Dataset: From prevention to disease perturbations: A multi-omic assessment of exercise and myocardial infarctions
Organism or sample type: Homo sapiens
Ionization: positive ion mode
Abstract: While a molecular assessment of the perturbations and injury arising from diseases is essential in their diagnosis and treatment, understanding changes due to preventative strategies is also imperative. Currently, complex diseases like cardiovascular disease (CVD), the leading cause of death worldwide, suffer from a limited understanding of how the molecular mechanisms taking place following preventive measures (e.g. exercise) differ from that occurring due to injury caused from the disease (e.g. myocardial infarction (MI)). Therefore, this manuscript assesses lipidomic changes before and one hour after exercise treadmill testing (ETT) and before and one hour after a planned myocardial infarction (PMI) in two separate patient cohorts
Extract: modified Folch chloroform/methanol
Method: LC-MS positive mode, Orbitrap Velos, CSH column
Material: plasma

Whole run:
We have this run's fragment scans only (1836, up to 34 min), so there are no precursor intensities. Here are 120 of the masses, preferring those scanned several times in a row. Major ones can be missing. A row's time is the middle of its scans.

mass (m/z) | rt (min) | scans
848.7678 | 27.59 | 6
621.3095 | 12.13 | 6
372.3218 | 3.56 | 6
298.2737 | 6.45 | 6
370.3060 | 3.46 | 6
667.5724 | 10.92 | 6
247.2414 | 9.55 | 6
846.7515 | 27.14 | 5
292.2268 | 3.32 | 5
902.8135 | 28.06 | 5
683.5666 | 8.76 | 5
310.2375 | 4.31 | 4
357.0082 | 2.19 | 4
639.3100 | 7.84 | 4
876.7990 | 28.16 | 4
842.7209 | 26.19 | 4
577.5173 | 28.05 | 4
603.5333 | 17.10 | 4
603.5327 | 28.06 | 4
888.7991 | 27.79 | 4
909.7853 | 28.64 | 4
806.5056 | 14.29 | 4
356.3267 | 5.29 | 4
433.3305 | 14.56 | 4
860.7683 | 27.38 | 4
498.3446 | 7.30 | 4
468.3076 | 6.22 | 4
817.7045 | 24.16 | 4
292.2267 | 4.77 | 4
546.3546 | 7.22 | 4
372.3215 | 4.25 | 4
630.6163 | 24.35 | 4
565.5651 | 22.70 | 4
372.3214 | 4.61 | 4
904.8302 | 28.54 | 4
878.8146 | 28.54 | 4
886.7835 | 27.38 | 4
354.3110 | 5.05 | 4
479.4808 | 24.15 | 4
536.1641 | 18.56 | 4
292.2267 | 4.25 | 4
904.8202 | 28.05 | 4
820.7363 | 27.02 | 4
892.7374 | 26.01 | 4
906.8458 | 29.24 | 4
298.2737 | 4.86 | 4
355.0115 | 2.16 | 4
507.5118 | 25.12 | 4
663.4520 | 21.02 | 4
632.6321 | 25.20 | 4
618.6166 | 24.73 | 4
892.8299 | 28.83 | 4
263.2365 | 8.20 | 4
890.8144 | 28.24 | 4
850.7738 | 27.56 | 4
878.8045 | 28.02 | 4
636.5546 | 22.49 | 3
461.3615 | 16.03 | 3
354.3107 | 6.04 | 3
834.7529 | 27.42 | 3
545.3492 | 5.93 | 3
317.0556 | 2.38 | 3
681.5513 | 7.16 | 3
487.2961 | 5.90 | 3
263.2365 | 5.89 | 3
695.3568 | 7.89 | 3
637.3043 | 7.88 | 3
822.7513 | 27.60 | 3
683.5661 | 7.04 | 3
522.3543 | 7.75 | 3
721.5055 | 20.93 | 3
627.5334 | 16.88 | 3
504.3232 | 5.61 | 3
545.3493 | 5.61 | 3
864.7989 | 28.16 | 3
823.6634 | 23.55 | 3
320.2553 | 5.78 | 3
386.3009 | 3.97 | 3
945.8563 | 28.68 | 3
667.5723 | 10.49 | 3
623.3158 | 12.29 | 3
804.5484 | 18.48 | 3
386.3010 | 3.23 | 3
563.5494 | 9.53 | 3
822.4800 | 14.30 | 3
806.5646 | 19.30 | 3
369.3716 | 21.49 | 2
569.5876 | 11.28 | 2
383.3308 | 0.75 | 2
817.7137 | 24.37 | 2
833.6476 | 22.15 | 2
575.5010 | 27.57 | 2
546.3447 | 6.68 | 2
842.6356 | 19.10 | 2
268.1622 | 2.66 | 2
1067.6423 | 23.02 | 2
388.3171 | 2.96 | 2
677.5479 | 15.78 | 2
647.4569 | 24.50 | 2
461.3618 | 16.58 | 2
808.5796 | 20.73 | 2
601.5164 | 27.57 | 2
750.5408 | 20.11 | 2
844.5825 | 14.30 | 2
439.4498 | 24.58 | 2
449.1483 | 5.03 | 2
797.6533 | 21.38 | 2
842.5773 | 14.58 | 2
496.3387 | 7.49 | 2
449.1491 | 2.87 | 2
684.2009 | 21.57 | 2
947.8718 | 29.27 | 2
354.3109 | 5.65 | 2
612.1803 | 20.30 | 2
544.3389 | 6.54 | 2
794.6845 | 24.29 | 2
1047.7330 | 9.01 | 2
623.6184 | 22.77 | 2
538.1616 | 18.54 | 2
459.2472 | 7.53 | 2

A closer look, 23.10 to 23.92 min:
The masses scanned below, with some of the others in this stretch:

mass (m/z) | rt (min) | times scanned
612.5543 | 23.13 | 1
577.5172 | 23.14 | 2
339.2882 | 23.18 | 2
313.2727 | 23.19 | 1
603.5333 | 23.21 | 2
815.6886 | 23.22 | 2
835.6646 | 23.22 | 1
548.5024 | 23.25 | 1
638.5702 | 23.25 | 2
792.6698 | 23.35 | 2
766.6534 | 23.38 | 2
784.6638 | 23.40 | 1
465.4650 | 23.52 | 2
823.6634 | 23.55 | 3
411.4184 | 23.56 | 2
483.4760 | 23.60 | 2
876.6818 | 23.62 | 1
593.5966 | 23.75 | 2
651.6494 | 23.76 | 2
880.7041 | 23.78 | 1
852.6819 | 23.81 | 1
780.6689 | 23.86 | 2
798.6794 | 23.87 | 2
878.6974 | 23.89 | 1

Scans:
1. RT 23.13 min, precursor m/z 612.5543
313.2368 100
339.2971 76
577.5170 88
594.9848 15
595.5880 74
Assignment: Ion formula probably C37H74NO5+.
Peak formulas, by exact mass: 313.2368 C18H33O4+ | 577.5170 C37H69O4+ (loss of H2O + NH3)

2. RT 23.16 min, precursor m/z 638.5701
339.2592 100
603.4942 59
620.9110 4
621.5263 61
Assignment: Ion formula probably C39H76NO5+. This scan alone may not settle the call. Some main peaks are unassigned, so the spectrum may be mixed.

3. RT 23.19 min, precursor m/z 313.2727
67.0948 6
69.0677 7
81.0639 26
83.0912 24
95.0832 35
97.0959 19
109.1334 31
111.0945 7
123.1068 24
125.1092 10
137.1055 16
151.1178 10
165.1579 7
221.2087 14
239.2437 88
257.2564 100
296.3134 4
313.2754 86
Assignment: The ion is C19H37O3+. This scan alone may not settle the call. Some main peaks are unassigned, so the spectrum may be mixed.

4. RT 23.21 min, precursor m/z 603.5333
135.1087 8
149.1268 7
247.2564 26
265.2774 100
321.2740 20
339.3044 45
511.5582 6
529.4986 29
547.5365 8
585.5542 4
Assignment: Ion formula probably C39H71O4+. Some main peaks are unassigned, so the spectrum may be mixed.

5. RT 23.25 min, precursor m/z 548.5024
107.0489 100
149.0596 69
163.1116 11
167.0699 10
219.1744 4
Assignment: Likely Irganox 1076, CCCCCCCCCCCCCCCCCCOC(=O)CCc1cc(C(C)(C)C)c(O)c(C(C)(C)C)c1 or a close isomer (C35H62O3, [M+NH4]+). (p = 0.81). Likely class: Fatty Acyls.
Peak formulas, by exact mass: 107.0489 C7H7O+ | 149.0596 C9H9O2+ | 163.1116 C11H15O+ | 167.0699 C9H11O3+ | 219.1744 C15H23O+

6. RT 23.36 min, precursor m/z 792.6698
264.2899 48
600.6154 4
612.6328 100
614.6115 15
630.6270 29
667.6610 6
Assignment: The ion is C48H90NO7+. This scan alone may not settle the call.

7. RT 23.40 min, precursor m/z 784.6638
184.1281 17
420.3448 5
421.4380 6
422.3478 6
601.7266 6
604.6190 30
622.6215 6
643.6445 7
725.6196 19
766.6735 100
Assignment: Ion formula probably C46H90NO8+. Some main peaks are unassigned, so the spectrum may be mixed.

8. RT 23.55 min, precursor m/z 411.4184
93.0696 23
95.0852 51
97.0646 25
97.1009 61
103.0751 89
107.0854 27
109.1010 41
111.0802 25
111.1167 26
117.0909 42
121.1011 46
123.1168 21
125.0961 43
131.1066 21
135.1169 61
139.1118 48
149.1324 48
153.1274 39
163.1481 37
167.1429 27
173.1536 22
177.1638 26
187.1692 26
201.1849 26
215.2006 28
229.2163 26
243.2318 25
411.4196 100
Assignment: The ion is C27H55O2+. (p = 0.91). Likely class: Fatty Acyls.
Peak formulas, by exact mass: 93.0696 C7H9+ | 95.0852 C7H11+ | 97.0646 C6H9O+ | 97.1009 C7H13+ | 103.0751 C5H11O2+ | 107.0854 C8H11+ | 109.1010 C8H13+ | 111.0802 C7H11O+ | 111.1167 C8H15+ | 117.0909 C6H13O2+ | 121.1011 C9H13+ | 123.1168 C9H15+ | 125.0961 C8H13O+ | 131.1066 C7H15O2+ | 135.1169 C10H15+ | 139.1118 C9H15O+ | 149.1324 C11H17+ | 153.1274 C10H17O+ | 163.1481 C12H19+ | 167.1429 C11H19O+ | 173.1536 C10H21O2+ | 177.1638 C13H21+ | 187.1692 C11H23O2+ | 201.1849 C12H25O2+ | 215.2006 C13H27O2+ | 229.2163 C14H29O2+ | 243.2318 C15H31O2+ | 411.4196 C27H55O2+ precursor

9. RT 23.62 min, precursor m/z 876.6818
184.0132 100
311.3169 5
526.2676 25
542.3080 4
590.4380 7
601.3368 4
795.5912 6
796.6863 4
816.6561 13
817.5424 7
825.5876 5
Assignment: Ion formula probably C52H95NO7P+. (p = 0.86) Likely class: Glycerophospholipids. This scan alone may not settle the call.

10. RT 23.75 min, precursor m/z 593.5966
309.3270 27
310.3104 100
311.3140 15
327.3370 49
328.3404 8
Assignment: Likely CCCCCCCCCCCCCCCCCC(=O)NCCNC(=O)CCCCCCCCCCCCCCCCC or a close isomer (C38H76N2O2, [M+H]+). (p = 0.75). Likely class: Fatty Acyls.
Peak formulas, by exact mass: 309.3270 C20H41N2+ | 310.3104 C20H40NO+ | 327.3370 C20H43N2O+

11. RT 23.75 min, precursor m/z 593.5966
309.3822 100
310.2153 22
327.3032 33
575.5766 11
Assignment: Ion formula probably C38H77N2O2+. Some main peaks are unassigned, so the spectrum may be mixed.

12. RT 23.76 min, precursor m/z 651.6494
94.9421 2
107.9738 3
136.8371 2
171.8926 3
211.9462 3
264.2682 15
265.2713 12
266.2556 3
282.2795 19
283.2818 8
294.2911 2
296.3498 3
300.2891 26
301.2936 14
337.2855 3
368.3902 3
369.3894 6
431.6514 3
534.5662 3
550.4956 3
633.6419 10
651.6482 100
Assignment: Likely inorganic or metal-containing ion. This scan alone may not settle the call. (p = 0.78)

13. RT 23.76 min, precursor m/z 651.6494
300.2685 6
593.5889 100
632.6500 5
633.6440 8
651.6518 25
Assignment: Likely inorganic or metal-containing ion. This scan alone may not settle the call. (p = 0.78)

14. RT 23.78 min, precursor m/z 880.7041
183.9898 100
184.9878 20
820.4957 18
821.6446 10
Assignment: Ion formula probably C52H97NO7P+. What was isolated is the M+2 isotope of that ion.

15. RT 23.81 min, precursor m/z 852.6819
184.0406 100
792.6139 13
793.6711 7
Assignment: Ion formula probably C50H95NO7P+. This scan alone may not settle the call.

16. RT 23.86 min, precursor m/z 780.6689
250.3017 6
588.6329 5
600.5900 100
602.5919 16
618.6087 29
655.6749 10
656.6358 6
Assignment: Likely formula C47H91NO8 ([M+H-H2O]+, ion C47H90NO7+). (p = 0.92). Likely class: Sphingolipids. This scan alone may not settle the call.
Peak formulas, by exact mass: 600.5900 C37H78NO4+ | 618.6087 C45H78+• | 655.6749 C46H87O+ | 656.6358 C44H82NO2+

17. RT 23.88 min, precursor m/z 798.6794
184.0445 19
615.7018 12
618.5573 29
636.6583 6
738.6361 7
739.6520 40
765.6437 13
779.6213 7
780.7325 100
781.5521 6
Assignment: The ion is C47H92NO8+. This scan alone may not settle the call.

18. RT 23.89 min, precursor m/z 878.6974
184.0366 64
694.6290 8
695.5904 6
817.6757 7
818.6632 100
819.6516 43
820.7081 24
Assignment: Ion formula probably C52H97NO7P+. This scan alone may not settle the call. (p = 0.79).
Peak formulas, by exact mass: 184.0366 C4H11NO5P+ | 694.6290 C50H80N+ | 819.6516 C49H90NO6P+• | 820.7081 C51H97O5P+•

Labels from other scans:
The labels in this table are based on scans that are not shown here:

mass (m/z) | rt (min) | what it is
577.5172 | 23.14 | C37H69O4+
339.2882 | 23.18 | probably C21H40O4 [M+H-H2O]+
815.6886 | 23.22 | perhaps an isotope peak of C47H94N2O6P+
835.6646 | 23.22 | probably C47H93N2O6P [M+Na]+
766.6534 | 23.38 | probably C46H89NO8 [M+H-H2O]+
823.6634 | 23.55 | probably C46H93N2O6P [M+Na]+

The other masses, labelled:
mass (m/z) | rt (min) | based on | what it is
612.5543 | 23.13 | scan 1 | tentatively C37H74NO5+
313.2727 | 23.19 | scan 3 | probably C19H37O3+ (the spectrum may be mixed)
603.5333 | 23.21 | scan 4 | tentatively C39H71O4+ (the spectrum may be mixed)
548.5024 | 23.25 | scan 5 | likely Irganox 1076 or an isomer, C35H62O3 [M+NH4]+, usually a lab contaminant
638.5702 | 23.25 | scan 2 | tentatively C39H76NO5+ (the spectrum may be mixed)
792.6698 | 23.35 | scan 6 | probably C48H90NO7+
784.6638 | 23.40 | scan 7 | tentatively C46H90NO8+ (the spectrum may be mixed)
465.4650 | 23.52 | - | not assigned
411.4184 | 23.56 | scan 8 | C27H55O2+
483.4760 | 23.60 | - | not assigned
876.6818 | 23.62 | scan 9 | tentatively C52H95NO7P+
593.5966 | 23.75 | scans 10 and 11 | likely CCCCCCCCCCCCCCCCCC(=O)NCCNC(=O)CCCCCCCCCCCCCCCCC or an isomer, C38H76N2O2 [M+H]+, usually a lab contaminant
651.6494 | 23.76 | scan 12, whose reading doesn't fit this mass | not assigned
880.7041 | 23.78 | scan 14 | perhaps an isotope peak of C52H97NO7P+
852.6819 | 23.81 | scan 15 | tentatively C50H95NO7P+
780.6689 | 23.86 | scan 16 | probably C47H91NO8 [M+H-H2O]+
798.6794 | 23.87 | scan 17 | probably C47H92NO8+
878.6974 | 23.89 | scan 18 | tentatively C52H97NO7P+